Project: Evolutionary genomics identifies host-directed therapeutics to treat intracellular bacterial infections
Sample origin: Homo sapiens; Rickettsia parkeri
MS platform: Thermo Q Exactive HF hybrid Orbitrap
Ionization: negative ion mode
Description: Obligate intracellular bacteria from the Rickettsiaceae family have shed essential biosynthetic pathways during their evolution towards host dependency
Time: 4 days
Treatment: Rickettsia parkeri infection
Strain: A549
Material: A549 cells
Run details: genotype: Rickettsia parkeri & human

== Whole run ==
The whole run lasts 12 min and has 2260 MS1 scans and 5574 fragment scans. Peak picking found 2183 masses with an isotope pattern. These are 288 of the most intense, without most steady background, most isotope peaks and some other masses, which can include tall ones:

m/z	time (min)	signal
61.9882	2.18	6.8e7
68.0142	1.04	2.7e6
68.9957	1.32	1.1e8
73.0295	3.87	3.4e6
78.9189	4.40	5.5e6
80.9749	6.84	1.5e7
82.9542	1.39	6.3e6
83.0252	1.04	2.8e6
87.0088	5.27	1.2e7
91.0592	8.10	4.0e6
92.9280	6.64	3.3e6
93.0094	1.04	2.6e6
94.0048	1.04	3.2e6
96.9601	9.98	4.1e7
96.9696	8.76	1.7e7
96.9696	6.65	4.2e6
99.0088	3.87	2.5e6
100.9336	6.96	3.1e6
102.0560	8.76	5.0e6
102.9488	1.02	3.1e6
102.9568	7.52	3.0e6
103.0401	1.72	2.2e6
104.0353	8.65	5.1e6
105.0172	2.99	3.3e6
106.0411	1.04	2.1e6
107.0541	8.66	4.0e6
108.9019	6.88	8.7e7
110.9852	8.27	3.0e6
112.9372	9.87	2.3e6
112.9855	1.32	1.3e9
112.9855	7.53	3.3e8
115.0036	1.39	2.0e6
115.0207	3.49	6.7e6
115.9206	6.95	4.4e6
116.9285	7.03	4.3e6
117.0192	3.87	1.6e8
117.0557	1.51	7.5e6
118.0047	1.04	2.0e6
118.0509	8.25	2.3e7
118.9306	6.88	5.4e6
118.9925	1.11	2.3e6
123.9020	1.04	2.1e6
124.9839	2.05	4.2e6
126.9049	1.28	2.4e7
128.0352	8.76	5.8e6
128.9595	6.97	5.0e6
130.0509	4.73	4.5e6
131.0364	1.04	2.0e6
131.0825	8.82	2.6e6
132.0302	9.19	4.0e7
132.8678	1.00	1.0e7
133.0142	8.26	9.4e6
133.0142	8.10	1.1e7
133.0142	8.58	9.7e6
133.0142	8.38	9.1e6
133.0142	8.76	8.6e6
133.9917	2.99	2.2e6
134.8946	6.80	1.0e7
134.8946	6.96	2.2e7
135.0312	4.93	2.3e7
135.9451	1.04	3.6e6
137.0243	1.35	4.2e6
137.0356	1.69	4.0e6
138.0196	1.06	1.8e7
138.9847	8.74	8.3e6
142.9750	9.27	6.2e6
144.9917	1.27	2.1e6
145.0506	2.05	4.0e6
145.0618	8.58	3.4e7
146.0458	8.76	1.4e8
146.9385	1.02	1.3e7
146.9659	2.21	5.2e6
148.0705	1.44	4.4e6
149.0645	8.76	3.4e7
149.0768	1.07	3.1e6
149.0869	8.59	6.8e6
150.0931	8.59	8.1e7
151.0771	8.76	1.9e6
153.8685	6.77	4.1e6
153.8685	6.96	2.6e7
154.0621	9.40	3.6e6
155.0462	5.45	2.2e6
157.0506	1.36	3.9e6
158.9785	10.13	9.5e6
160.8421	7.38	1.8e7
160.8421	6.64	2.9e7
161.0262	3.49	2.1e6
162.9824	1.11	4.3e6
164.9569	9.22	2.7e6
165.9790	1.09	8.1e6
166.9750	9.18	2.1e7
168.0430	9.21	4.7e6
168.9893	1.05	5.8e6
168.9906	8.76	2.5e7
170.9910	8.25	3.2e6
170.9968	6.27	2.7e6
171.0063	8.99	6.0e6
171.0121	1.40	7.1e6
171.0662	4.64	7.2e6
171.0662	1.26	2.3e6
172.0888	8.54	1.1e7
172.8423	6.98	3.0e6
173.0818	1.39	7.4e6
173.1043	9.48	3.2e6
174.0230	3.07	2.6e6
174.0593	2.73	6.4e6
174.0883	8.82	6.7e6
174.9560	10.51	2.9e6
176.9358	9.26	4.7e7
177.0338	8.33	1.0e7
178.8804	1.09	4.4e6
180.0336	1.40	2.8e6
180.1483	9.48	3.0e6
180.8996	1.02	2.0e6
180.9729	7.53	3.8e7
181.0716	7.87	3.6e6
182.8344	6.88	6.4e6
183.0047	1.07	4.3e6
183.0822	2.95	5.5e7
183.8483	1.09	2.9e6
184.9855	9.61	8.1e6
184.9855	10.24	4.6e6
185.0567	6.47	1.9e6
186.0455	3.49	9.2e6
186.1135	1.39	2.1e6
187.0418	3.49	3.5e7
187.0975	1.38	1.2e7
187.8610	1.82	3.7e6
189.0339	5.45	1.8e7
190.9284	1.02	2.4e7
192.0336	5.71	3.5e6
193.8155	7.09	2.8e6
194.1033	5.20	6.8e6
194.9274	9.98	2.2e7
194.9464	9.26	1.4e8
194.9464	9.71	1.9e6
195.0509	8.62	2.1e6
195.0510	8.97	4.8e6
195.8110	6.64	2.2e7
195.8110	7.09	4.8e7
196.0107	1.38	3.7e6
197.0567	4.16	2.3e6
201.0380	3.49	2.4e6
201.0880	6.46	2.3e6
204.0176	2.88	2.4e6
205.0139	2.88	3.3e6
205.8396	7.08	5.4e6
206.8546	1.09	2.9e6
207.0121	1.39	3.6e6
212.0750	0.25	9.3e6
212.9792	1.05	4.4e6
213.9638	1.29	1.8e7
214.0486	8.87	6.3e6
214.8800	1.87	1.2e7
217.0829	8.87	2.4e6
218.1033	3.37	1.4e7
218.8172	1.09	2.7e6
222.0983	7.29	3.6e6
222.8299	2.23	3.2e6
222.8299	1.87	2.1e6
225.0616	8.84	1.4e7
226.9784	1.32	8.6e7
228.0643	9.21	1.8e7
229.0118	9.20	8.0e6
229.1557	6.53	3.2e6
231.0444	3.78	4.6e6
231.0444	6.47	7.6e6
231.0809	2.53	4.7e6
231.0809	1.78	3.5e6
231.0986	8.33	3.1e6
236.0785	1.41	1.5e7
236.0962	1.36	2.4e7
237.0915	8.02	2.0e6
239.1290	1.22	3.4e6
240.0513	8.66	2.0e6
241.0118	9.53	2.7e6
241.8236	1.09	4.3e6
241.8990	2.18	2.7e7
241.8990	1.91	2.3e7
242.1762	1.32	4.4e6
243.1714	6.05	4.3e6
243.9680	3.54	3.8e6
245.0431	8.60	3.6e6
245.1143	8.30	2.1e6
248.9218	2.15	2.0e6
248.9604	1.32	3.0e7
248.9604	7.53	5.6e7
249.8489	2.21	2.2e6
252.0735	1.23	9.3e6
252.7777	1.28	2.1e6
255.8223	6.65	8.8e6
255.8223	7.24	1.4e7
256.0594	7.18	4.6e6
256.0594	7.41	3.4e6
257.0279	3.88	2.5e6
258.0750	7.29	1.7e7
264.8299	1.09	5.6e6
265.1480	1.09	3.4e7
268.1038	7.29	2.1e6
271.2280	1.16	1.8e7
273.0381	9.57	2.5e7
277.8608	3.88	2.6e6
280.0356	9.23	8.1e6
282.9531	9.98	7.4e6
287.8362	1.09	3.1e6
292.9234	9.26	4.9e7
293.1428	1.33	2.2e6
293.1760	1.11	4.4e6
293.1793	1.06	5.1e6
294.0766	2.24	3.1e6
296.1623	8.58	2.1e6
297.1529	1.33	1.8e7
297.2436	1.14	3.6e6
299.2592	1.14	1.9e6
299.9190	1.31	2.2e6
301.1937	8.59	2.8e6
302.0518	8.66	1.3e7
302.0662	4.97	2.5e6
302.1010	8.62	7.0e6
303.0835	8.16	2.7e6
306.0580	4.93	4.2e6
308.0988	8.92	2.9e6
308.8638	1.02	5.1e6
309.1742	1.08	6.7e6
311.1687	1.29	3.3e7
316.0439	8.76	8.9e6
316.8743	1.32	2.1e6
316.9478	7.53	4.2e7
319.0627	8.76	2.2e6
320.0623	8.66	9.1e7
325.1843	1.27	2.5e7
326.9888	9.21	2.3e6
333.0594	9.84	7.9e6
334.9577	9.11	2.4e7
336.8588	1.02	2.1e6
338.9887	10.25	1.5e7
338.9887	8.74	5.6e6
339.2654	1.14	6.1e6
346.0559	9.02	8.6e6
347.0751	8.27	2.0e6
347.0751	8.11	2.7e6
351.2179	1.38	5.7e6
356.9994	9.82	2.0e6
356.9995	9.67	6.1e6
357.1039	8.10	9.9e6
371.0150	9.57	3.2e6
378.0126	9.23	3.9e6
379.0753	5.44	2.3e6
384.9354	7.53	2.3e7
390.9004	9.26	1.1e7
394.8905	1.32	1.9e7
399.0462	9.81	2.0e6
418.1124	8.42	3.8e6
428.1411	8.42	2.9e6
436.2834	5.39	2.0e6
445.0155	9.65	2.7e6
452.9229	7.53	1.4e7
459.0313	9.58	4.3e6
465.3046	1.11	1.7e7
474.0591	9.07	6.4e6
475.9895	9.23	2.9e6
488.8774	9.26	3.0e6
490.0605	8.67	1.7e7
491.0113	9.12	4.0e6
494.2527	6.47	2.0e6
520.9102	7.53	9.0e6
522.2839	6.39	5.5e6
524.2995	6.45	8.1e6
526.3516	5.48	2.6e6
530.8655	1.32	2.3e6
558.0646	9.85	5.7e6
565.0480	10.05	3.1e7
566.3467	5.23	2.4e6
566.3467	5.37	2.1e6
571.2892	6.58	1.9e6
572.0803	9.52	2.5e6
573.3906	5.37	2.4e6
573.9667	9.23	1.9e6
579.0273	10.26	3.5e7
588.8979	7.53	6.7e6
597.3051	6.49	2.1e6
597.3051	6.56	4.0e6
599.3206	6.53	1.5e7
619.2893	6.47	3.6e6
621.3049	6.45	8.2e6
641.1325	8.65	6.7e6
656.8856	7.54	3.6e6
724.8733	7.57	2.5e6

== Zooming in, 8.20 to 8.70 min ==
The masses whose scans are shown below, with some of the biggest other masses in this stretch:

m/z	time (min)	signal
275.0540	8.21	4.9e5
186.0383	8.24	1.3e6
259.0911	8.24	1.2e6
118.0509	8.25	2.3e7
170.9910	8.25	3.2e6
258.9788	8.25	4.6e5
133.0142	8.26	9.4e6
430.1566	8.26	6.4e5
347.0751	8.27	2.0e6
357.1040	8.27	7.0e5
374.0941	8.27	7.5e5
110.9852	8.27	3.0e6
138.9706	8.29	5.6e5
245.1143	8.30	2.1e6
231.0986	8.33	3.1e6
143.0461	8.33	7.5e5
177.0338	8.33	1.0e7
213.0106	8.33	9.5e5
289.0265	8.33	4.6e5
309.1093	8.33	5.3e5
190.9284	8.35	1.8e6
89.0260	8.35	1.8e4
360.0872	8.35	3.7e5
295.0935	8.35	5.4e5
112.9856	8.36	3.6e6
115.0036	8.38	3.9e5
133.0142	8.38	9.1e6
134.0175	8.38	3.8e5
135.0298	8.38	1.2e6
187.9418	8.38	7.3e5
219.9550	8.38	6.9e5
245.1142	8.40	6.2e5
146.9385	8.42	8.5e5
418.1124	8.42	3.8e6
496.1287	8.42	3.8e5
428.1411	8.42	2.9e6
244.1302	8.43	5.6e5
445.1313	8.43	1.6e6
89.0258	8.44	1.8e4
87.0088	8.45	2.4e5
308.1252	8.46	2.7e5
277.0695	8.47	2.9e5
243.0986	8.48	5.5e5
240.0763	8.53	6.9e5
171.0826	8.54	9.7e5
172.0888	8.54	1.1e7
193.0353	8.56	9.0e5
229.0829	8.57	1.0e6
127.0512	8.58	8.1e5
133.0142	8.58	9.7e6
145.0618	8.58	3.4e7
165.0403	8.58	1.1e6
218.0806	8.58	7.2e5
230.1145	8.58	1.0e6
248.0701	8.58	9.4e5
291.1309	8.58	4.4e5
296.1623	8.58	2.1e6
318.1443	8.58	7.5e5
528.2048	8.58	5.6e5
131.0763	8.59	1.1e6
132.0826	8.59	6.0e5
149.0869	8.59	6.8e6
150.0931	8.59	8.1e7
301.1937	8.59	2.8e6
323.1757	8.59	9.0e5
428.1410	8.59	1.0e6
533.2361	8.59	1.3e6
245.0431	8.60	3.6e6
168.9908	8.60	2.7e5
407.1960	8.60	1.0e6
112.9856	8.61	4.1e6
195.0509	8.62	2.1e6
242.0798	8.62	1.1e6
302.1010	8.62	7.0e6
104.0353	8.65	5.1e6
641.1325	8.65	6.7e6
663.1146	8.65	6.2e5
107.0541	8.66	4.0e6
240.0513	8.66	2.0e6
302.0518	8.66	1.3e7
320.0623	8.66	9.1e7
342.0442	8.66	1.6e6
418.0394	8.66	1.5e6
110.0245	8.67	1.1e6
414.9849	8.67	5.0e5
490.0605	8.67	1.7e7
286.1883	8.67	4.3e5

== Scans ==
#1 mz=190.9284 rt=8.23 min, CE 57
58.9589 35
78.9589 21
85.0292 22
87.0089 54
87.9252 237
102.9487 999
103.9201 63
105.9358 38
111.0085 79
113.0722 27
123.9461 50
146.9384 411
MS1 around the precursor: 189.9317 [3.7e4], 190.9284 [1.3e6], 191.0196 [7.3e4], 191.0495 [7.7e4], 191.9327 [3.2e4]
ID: Likely inorganic or metal-containing ion.

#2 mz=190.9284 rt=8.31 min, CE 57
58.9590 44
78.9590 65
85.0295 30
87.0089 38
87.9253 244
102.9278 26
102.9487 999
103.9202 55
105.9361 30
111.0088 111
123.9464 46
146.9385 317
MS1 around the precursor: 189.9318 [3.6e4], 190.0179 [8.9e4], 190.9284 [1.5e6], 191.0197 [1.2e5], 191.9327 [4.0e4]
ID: Likely inorganic or metal-containing ion.

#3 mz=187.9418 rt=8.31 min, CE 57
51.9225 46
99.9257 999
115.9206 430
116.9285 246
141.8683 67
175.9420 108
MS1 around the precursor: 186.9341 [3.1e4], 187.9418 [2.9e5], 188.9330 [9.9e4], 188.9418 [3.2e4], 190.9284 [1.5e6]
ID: Likely inorganic or metal-containing ion.

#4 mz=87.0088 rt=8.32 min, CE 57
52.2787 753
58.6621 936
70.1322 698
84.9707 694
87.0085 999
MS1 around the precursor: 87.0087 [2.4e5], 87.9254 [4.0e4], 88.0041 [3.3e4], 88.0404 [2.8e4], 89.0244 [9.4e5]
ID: Ion formula probably C3H3O3-. This scan alone may not settle the call. Much of the strong signal is not assigned to this ion.

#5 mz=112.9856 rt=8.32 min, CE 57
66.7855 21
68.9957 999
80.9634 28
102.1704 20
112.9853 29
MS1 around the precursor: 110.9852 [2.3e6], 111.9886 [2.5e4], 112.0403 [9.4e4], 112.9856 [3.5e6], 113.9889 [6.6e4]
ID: Likely formula C2HF3O2 ([M-H]-, ion C2F3O2-). Class: Carboxylic acids and derivatives. This scan alone may not settle the call.
Fragment ions:
  68.9957 CF3- (CO2 lost)
  112.9853 C2F3O2- precursor
Structure candidates for C2HF3O2 [M-H]-, most likely first:
  Trifluoroacetic acid, O=C(O)C(F)(F)F 0.43
  2,2-difluoro-2-hydroxyacetyl fluoride, O=C(F)C(O)(F)F 0.12
  fluoro 2,2-difluoroacetate, O=C(OF)C(F)F 0.03
  other 0.42

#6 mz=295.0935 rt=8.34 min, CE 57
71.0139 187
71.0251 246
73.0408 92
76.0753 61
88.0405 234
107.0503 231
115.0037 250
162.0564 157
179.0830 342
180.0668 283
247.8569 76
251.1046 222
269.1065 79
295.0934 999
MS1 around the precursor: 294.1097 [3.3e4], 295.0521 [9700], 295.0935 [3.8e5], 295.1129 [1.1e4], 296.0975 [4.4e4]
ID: Likely Tyrosyl-Aspartate, NC(Cc1ccc(O)cc1)C(=O)NC(CC(=O)O)C(=O)O or a close isomer (C13H16N2O6, [M-H]-).
Fragment ions:
  71.0139 C3H3O2-
  71.0251 C2H3N2O-
  73.0408 C2H5N2O-
  88.0405 C3H6NO2-
  107.0503 C7H7O- (C6H8N2O5 lost)
  115.0037 C4H3O4- (C9H12N2O2 lost)
  162.0564 C9H8NO2- (C4H7NO4 lost)
  179.0830 C9H11N2O2- (C4H4O4 lost)
  180.0668 C9H10NO3- (C4H5NO3 lost)
  251.1046 C12H15N2O4- (CO2 lost)
  295.0934 C13H15N2O6- precursor

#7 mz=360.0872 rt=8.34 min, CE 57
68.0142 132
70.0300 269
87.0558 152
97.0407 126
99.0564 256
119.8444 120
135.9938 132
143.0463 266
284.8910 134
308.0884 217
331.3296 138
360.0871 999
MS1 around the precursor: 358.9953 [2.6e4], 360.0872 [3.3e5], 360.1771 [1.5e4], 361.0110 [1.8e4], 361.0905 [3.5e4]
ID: Likely formula C13H19N3O7S ([M-H]-, ion C13H18N3O7S-). This scan alone may not settle the call.
Fragment ions:
  68.0142 C3H2NO-
  70.0300 C3H4NO-
  87.0558 C3H7N2O-
  97.0407 C4H5N2O-
  99.0564 C4H7N2O-
  143.0463 C5H7N2O3-
  308.0884 C13H14N3O6-
  360.0871 C13H18N3O7S- precursor
Structure candidates for C13H19N3O7S [M-H]-, most likely first:
  C=CC(=O)NC(CCC(=O)NC(CS)C(=O)NCC(=O)O)C(=O)O (in silico) 0.10
  O=C(O)CNC(=O)C1CSCCC(=O)NC(C(=O)O)CCC(=O)N1 0.07
  O=CC=CNC(CCC(=O)NC(CS)C(=O)NCC(=O)O)C(=O)O (in silico) 0.04
  other 0.79

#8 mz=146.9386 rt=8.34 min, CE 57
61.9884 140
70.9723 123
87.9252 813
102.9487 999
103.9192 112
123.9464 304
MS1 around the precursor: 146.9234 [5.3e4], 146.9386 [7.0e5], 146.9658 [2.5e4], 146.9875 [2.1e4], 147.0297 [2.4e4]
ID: Likely inorganic or metal-containing ion.

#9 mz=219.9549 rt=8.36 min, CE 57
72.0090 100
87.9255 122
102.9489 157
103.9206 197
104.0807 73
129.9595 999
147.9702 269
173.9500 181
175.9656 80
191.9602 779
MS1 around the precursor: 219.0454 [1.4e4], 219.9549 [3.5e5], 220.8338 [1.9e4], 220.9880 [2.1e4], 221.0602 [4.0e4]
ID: Likely inorganic or metal-containing ion.

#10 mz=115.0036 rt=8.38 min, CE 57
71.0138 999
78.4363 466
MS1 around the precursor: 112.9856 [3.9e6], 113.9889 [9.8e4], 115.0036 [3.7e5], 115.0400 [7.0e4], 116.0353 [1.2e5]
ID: The ion is C4H3O4-. This scan alone may not settle the call.
Fragment ions:
  71.0138 C3H3O2- (CO2 lost)

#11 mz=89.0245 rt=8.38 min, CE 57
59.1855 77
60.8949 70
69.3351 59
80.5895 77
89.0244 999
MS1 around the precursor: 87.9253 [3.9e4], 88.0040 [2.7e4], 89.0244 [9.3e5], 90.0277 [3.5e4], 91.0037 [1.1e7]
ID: Ion formula probably C3H5O3-. This scan alone may not settle the call.

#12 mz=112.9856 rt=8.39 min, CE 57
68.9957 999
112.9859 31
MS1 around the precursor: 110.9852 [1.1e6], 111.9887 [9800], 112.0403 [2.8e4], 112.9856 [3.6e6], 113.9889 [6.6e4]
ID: Likely Trifluoroacetic acid, O=C(O)C(F)(F)F (C2HF3O2, [M-H]-). Class: Carboxylic acids and derivatives. This scan alone may not settle the call.
Fragment ions:
  68.9957 CF3- (CO2 lost)
  112.9859 C2F3O2- precursor
Structure candidates for C2HF3O2 [M-H]-, most likely first:
  Trifluoroacetic acid, O=C(O)C(F)(F)F 0.78
  other 0.22

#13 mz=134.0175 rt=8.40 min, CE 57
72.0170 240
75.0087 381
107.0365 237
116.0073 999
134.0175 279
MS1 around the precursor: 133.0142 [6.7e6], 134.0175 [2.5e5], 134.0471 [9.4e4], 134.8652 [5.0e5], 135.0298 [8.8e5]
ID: The ion is C4H5O5-. The selected precursor is its M+1 isotope peak.

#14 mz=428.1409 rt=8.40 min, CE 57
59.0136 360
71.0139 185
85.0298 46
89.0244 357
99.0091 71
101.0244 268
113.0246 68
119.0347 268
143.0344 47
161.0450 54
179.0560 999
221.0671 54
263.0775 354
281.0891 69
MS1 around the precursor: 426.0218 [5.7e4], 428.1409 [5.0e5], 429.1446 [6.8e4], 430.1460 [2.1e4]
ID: Neutral formula C14H25NO11 ([M+HCOO]-); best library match Gal.beta.1-4GlcNAc, SMILES CC(=O)NC1C(O)OC(CO)C(OC2OC(CO)C(O)C(O)C2O)C1O. Stereochemistry is not determined.
Fragment ions:
  59.0136 C2H3O2-
  71.0139 C3H3O2-
  85.0298 C4H5O2-
  89.0244 C3H5O3-
  101.0244 C4H5O3-
  113.0246 C5H5O3-
  119.0347 C4H7O4-
  143.0344 C6H7O4-
  161.0450 C6H9O5-
  179.0560 C6H11O6-
  221.0671 C8H13O7-
  263.0775 C10H15O8- (C5H11NO5 lost)

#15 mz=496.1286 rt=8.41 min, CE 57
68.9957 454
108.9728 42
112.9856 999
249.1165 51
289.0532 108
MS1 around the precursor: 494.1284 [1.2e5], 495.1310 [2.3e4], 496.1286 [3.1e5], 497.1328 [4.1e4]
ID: Comes out with scan 14, and the two masses fit one molecule, C14H25NO11, as [M+HCOO]- there and [M+HCOO+HCOONa]- here. The ion is then C16H27NNaO15-.
Fragment ions:
  68.9957 CH2NaO2-
  112.9856 C2H2NaO4-
  289.0532 C9H14NaO9-

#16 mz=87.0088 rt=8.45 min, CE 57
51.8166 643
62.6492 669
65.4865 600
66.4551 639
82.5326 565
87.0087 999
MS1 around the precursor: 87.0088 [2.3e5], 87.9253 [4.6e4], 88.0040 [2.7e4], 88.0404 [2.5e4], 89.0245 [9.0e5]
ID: Ion formula probably C3H3O3-. This scan alone may not settle the call. Much of the strong signal is not assigned to this ion.

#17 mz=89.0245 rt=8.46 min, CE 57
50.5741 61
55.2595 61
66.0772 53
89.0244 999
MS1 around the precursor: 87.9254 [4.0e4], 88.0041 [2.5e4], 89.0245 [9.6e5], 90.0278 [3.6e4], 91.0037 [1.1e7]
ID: The ion is C3H5O3-. This scan alone may not settle the call.

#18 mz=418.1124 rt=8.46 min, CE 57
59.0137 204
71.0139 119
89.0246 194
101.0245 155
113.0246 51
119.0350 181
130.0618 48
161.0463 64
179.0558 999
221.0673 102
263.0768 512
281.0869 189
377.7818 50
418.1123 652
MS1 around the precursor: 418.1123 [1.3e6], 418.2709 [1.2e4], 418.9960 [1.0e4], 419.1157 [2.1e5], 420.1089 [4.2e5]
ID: Elutes with scan 14, and together they fit one molecule, C14H25NO11, as [M+HCOO]- there and [M+Cl]- here. [M+Cl]- of C14H25NO11. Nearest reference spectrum Gal.beta.1-4GlcNAc, CC(=O)NC1C(O)OC(CO)C(OC2OC(CO)C(O)C(O)C2O)C1O; the fit is partial, so an isomer is as likely.
Fragment ions:
  59.0137 C2H3O2-
  71.0139 C3H3O2-
  89.0246 C3H5O3-
  101.0245 C4H5O3-
  113.0246 C5H5O3-
  119.0350 C4H7O4-
  161.0463 C6H9O5-
  179.0558 C6H11O6-
  221.0673 C8H13O7- (C6H12ClNO4 lost)
  418.1123 C14H25ClNO11- precursor

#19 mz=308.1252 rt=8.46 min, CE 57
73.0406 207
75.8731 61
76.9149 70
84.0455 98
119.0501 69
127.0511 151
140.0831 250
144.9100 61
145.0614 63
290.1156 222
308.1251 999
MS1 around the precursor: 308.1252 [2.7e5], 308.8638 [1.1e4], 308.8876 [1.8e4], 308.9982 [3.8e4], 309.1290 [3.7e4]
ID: Tentatively tyrosylglutamine, NC(=O)CCC(NC(=O)C(N)Cc1ccc(O)cc1)C(=O)O or a related isomer (C14H19N3O5, [M-H]-). Class: Carboxylic acids and derivatives.
Fragment ions:
  73.0406 C2H5N2O-
  84.0455 C4H6NO-
  119.0501 C8H7O- (C6H11N3O4 lost)
  127.0511 C5H7N2O2- (C9H11NO3 lost)
  140.0831 C6H10N3O- (C8H8O4 lost)
  145.0614 C5H9N2O3- (C9H9NO2 lost)
  308.1251 C14H18N3O5- precursor

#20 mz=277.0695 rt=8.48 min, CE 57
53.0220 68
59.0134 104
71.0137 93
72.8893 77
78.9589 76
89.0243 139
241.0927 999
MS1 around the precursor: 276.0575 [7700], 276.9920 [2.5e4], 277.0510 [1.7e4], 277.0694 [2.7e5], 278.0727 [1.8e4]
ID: Likely formula C8H18O8 ([M+Cl]-, ion C8H18ClO8-).
Fragment ions:
  59.0134 C2H3O2-
  71.0137 C3H3O2-
  78.9589 CClO2-
  89.0243 C3H5O3-
  241.0927 C8H17O8- (HCl lost)
Structure candidates for C8H18O8 [M+Cl]-, most likely first:
  OCC(O)C(O)C(O)C(O)C(O)C(O)CO 0.22
  OCC(O)C(O)C(O)(CO)C(O)C(O)CO (in silico) 0.04
  OCC(O)C(O)C(O)C(O)(CO)C(O)CO (in silico) 0.03
  other 0.71

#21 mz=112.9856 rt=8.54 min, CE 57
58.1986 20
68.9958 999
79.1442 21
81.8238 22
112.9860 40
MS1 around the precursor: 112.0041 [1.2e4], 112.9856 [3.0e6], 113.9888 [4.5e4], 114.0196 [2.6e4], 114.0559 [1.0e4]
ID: [M-H]- of C2HF3O2; best candidate, uncertain: Trifluoroacetic acid, O=C(O)C(F)(F)F. This scan alone may not settle the call.
Fragment ions:
  68.9958 CF3- (CO2 lost)
  112.9860 C2F3O2- precursor
Structure candidates for C2HF3O2 [M-H]-, most likely first:
  Trifluoroacetic acid, O=C(O)C(F)(F)F 0.51
  2,2-difluoro-2-hydroxyacetyl fluoride, O=C(F)C(O)(F)F 0.09
  3,3,4-trifluorodioxetane, FC1OOC1(F)F 0.03
  other 0.37

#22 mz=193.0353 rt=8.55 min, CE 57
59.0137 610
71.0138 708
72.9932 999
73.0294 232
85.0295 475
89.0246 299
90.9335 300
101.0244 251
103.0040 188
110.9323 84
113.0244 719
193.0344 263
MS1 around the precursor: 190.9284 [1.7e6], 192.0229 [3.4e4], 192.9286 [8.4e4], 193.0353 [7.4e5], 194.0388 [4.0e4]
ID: Tentatively 2,3,4,5-tetrahydroxy-6-oxohexanoic acid, O=CC(O)C(O)C(O)C(O)C(=O)O or a related isomer (C6H10O7, [M-H]-).
Fragment ions:
  59.0137 C2H3O2- (C4H6O5 lost)
  71.0138 C3H3O2- (C3H6O5 lost)
  72.9932 C2HO3- (C4H8O4 lost)
  73.0294 C3H5O2- (C3H4O5 lost)
  85.0295 C4H5O2- (C2H4O5 lost)
  89.0246 C3H5O3- (C3H4O4 lost)
  101.0244 C4H5O3- (C2H4O4 lost)
  103.0040 C3H3O4- (C3H6O3 lost)
  113.0244 C5H5O3- (CH4O4 lost)
  193.0344 C6H9O7- precursor

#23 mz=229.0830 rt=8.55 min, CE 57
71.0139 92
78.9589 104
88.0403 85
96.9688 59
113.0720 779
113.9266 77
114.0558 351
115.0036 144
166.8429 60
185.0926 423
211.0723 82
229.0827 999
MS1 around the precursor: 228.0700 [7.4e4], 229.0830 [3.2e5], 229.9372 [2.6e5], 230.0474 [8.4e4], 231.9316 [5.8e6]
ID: Likely H-Pro-Asp-OH, O=C(O)CC(NC(=O)C1CCCN1)C(=O)O or a close isomer (C9H14N2O5, [M-H]-).
Fragment ions:
  71.0139 C3H3O2- (C6H10N2O3 lost)
  88.0403 C3H6NO2- (C6H7NO3 lost)
  113.0720 C5H9N2O- (C4H4O4 lost)
  114.0558 C5H8NO2- (C4H5NO3 lost)
  115.0036 C4H3O4- (C5H10N2O lost)
  185.0926 C8H13N2O3- (CO2 lost)
  211.0723 C9H11N2O4- (H2O lost)
  229.0827 C9H13N2O5- precursor

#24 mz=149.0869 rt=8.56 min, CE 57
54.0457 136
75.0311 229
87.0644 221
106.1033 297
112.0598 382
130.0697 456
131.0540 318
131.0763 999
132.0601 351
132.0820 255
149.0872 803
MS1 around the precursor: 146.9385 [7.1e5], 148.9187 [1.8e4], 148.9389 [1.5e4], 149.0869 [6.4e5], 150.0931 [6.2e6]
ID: Losses from the precursor: NH3 to 132.0601, H2O to 131.0763.

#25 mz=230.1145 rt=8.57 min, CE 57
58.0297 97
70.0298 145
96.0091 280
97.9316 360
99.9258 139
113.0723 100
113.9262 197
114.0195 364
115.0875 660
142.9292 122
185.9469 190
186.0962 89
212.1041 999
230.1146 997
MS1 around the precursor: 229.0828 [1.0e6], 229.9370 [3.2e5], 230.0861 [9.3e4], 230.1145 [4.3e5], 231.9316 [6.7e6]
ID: The ion is C9H16N3O4-. Class: Carboxylic acids and derivatives.
Fragment ions:
  58.0297 C2H4NO- (C7H12N2O3 lost)
  70.0298 C3H4NO- (C6H12N2O3 lost)
  96.0091 C4H2NO2- (C5H14N2O2 lost)
  113.0723 C5H9N2O- (C4H7NO3 lost)
  114.0195 C4H4NO3- (C5H12N2O lost)
  115.0875 C5H11N2O- (C4H5NO3 lost)
  212.1041 C9H14N3O3- (H2O lost)
  230.1146 C9H16N3O4- precursor

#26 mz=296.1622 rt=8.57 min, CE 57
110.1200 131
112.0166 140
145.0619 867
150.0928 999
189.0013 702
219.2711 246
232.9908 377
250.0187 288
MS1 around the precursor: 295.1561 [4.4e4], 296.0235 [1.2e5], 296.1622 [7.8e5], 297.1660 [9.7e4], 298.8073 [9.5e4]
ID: No confident match or formula.

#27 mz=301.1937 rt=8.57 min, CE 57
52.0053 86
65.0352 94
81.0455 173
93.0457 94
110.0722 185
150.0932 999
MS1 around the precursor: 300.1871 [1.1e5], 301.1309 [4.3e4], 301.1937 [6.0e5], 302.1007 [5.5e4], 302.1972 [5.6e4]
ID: Possibly a dimer of the ion at 150.0932.

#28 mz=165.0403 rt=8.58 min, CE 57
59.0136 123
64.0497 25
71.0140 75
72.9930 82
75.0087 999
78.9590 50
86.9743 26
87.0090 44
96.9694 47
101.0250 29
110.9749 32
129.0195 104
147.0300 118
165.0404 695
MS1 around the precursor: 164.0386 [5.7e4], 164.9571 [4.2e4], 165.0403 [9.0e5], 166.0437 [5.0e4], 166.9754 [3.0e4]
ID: Likely Xylonic acid, O=C(O)C(O)C(O)C(O)CO (C5H10O6, [M-H]-).
Fragment ions:
  59.0136 C2H3O2- acetate or sugar cross-ring ion
  71.0140 C3H3O2- (C2H6O4 lost)
  72.9930 C2HO3- (C3H8O3 lost)
  75.0087 C2H3O3- (C3H6O3 lost)
  87.0090 C3H3O3- (C2H6O3 lost)
  129.0195 C5H5O4- (2 H2O lost)
  147.0300 C5H7O5- (H2O lost)
  165.0404 C5H9O6- precursor
Structure candidates for C5H10O6 [M-H]-, most likely first:
  Xylonic acid, O=C(O)C(O)C(O)C(O)CO 0.76
  other 0.24

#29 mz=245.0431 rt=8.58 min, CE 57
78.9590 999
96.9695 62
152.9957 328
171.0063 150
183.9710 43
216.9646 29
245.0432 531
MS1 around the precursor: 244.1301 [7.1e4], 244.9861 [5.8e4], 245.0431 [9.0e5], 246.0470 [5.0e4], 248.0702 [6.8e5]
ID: The ion is C6H14O8P-.
Fragment ions:
  78.9590 O3P- (C6H14O5 lost)
  96.9695 H2O4P- (C6H12O4 lost)
  152.9957 C3H6O5P- (C3H8O3 lost)
  171.0063 C3H8O6P- (C3H6O2 lost)
  245.0432 C6H14O8P- precursor

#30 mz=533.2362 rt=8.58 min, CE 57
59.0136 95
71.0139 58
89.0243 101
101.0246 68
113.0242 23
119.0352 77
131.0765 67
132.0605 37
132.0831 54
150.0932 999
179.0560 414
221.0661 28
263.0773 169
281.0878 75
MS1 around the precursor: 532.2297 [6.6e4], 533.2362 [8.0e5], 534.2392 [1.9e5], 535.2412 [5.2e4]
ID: No annotation.

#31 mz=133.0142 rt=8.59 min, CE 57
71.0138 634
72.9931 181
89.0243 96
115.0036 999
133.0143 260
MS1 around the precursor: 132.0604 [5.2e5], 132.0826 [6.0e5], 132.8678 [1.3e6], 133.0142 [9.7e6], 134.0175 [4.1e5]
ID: [M-H]- of Malic acid (C4H6O5); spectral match. C(C(=O)O)C(O)C(=O)O.
Fragment ions:
  71.0138 C3H3O2- (CH2O3 lost)
  72.9931 C2HO3- (C2H4O2 lost)
  89.0243 C3H5O3- (CO2 lost)
  115.0036 C4H3O4- (H2O lost)
  133.0143 C4H5O5- precursor

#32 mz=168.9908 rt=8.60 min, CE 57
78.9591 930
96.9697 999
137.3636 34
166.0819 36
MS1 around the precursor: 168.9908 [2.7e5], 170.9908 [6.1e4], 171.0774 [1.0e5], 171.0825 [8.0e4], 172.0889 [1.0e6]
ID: Likely formula C3H7O6P ([M-H]-, ion C3H6O6P-).
Fragment ions:
  78.9591 O3P- (C3H6O3 lost)
  96.9697 H2O4P- (C3H4O2 lost)

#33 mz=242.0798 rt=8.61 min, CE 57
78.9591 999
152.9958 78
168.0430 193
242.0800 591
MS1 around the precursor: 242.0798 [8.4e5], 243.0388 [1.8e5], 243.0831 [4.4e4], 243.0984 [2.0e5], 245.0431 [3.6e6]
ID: The ion is C7H17NO6P-. Class: Organic phosphoric acids and derivatives.
Fragment ions:
  78.9591 O3P- (C7H17NO3 lost)
  152.9958 C3H6O5P- (C4H11NO lost)
  168.0430 C4H11NO4P- (C3H6O2 lost)
  242.0800 C7H17NO6P- precursor

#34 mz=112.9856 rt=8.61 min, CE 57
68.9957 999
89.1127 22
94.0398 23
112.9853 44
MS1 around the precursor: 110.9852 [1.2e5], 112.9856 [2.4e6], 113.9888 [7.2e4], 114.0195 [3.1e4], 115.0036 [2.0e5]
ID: Likely formula C2HF3O2 ([M-H]-, ion C2F3O2-). Class: Carboxylic acids and derivatives.
Fragment ions:
  68.9957 CF3- (CO2 lost)
  112.9853 C2F3O2- precursor
Structure candidates for C2HF3O2 [M-H]-, most likely first:
  Trifluoroacetic acid, O=C(O)C(F)(F)F 0.48
  2,2-difluoro-2-hydroxyacetyl fluoride, O=C(F)C(O)(F)F 0.10
  difluoromethyl carbonofluoridate, O=C(F)OC(F)F 0.05
  other 0.37

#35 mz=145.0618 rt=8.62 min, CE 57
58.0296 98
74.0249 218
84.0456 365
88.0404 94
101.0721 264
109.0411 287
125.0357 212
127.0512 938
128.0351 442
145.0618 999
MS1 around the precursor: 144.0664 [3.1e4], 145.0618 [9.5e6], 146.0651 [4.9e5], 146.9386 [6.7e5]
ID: Level 2: Glutamine | C5H10N2O3 | [M-H]- | N=C(O)CCC(N)C(=O)O Ambiguous: Ala-gly (CC(N)C(=O)NCC(=O)O) fits too.
Fragment ions:
  58.0296 C2H4NO- (C3H5NO2 lost)
  74.0249 C2H4NO2- (C3H5NO lost)
  84.0456 C4H6NO- (CH3NO2 lost)
  101.0721 C4H9N2O- (CO2 lost)
  109.0411 C5H5N2O- (2 H2O lost)
  127.0512 C5H7N2O2- (H2O lost)
  128.0351 C5H6NO3- (NH3 lost)
  145.0618 C5H9N2O3- precursor

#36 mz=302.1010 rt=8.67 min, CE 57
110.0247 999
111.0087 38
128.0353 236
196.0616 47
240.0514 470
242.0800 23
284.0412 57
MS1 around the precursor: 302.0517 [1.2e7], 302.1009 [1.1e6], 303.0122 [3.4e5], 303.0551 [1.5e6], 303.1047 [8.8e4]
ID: The ion is C9H21NO8P-. This scan alone may not settle the call. The spectrum may be mixed.
Fragment ions:
  110.0247 C5H4NO2-
  128.0353 C5H6NO3-
  196.0616 C9H10NO4-
Structure candidates, most likely first:
  Glycero-3-phosphocholine, C[N+](C)(C)CCOP(=O)([O-])OCC(O)CO as [M+HCOO]- 0.25
  CN(C)CCOP(=O)(O)OCC(O)CO as [M+CH3COO]- 0.08
  beta-glycerylphosphocholine, C[N+](C)(C)CCOP(=O)([O-])OC(CO)CO as [M+HCOO]- 0.04
  other 0.63

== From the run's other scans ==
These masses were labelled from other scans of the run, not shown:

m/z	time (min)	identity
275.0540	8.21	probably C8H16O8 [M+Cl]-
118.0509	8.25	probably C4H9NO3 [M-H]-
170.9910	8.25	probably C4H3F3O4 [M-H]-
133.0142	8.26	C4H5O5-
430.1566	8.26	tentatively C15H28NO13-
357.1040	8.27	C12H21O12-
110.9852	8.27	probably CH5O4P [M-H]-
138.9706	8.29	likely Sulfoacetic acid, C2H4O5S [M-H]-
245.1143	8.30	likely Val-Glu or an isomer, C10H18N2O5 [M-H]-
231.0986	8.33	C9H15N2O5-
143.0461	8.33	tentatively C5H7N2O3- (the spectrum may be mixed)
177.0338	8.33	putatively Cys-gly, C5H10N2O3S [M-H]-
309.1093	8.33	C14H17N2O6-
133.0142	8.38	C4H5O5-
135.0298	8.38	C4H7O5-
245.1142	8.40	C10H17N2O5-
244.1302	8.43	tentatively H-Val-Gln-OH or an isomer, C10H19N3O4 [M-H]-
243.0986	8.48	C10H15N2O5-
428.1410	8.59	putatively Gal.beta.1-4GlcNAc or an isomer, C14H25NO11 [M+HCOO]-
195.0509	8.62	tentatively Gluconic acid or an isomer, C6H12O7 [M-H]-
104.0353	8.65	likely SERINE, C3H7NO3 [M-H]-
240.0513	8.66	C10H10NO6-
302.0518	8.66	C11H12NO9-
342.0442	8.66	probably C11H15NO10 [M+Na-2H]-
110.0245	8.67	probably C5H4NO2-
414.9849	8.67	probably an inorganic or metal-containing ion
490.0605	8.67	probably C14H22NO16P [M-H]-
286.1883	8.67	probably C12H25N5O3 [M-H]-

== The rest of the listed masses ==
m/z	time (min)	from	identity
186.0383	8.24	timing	probably [M-H+HCOONa]- of the molecule that gives 118.0509 (C4H9NO3)
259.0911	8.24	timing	probably [2M+Na-2H]- of the molecule that gives 118.0509 (C4H9NO3)
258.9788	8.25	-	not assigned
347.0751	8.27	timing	probably [M+Cl]- of the molecule that gives 357.1040 (C11H20O10)
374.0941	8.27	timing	probably [M+NO3]- of the molecule that gives 357.1040 (C11H20O10)
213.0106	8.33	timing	probably [M+Cl]- of the molecule that gives 177.0338 (putatively Cys-gly)
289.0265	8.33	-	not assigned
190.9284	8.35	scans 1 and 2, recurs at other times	probably an inorganic or metal-containing ion (perhaps background, or a peak's tail)
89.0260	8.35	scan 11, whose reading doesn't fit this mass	not assigned
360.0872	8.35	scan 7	probably C13H19N3O7S [M-H]-
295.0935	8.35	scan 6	likely Tyrosyl-Aspartate or an isomer, C13H16N2O6 [M-H]-
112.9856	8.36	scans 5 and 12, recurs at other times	likely Trifluoroacetic acid, C2HF3O2 [M-H]-, usually a lab contaminant (perhaps background, or a peak's tail)
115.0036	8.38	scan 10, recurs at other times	probably C4H3O4- (perhaps background, or a peak's tail)
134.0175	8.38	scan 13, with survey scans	probably an isotope peak of 133.0142
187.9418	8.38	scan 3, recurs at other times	probably an inorganic or metal-containing ion (perhaps background, or a peak's tail)
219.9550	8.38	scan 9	probably an inorganic or metal-containing ion
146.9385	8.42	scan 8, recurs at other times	probably an inorganic or metal-containing ion (perhaps background, or a peak's tail)
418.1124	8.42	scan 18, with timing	probably [M+Cl]- of the molecule that gives 428.1411 (putatively Gal.beta.1-4GlcNAc or an isomer)
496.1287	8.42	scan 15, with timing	probably [M+HCOO+HCOONa]- of the molecule that gives 428.1411 (putatively Gal.beta.1-4GlcNAc or an isomer)
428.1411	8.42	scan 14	putatively Gal.beta.1-4GlcNAc or an isomer, C14H25NO11 [M+HCOO]-
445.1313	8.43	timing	probably [M+NO3]- of the molecule that gives 428.1411 (putatively Gal.beta.1-4GlcNAc or an isomer)
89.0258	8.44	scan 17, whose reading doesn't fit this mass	not assigned
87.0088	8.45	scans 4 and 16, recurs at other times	tentatively C3H3O3- (the spectrum may be mixed) (perhaps background, or a peak's tail)
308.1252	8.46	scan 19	tentatively tyrosylglutamine or an isomer, C14H19N3O5 [M-H]-
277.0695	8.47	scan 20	probably C8H18O8 [M+Cl]-
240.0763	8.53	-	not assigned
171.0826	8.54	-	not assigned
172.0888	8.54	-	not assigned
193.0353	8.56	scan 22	tentatively 2,3,4,5-tetrahydroxy-6-oxohexanoic acid or an isomer, C6H10O7 [M-H]-
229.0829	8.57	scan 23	likely H-Pro-Asp-OH or an isomer, C9H14N2O5 [M-H]-
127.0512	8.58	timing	probably [M-H-H2O]- of the molecule that gives 145.0618 (putatively Glutamine or an isomer)
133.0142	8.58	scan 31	putatively Malic acid, C4H6O5 [M-H]-
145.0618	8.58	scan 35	putatively Glutamine or an isomer, C5H10N2O3 [M-H]-
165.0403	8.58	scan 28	likely Xylonic acid, C5H10O6 [M-H]-
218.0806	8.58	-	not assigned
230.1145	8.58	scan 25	C9H16N3O4-
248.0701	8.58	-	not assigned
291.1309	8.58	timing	probably [2M-H]- of the molecule that gives 145.0618 (putatively Glutamine or an isomer)
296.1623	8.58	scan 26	not assigned
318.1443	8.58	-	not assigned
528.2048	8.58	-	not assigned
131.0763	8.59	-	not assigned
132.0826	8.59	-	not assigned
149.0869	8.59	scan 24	not assigned
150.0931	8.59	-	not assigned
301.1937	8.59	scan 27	not assigned
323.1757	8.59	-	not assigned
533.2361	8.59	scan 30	not assigned
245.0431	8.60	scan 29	C6H14O8P-
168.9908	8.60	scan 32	probably C3H7O6P [M-H]-
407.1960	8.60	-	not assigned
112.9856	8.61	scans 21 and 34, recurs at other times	tentatively Trifluoroacetic acid, C2HF3O2 [M-H]-, usually a lab contaminant (perhaps background, or a peak's tail)
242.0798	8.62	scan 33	C7H17NO6P-
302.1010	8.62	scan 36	probably C9H21NO8P- (the spectrum may be mixed)
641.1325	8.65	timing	probably [2M-H]- of the molecule that gives 342.0442 (C11H15NO10)
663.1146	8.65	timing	probably [2M+Na-2H]- of the molecule that gives 342.0442 (C11H15NO10)
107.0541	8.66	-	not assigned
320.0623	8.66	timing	probably [M-H]- of the molecule that gives 342.0442 (C11H15NO10)
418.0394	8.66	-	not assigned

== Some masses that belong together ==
- At 8.25 min, 3 masses probably come from one molecule, C4H9NO3: 118.0509 [M-H]-, 186.0383 [M-H+HCOONa]- and 259.0911 [2M+Na-2H]-.
- At 8.27 min, 3 masses probably come from one molecule, C11H20O10: 357.1040 [M+HCOO]-, 347.0751 [M+Cl]- and 374.0941 [M+NO3]-.
- At 8.33 min, 2 masses probably come from one molecule, putatively Cys-gly (C5H10N2O3S): 177.0338 [M-H]- and 213.0106 [M+Cl]-.
- At 8.42 min, 4 masses probably come from one molecule, putatively Gal.beta.1-4GlcNAc or an isomer (C14H25NO11): 428.1411 [M+HCOO]-, 418.1124 [M+Cl]-, 445.1313 [M+NO3]- and 496.1287 [M+HCOO+HCOONa]-.
- At 8.58 min, 3 masses probably come from one molecule, putatively Glutamine or an isomer (C5H10N2O3): 145.0618 [M-H]-, 127.0512 [M-H-H2O]- and 291.1309 [2M-H]-.
- At 8.66 min, 4 masses probably come from one molecule, C11H15NO10: 342.0442 [M+Na-2H]-, 320.0623 [M-H]-, 641.1325 [2M-H]- and 663.1146 [2M+Na-2H]-.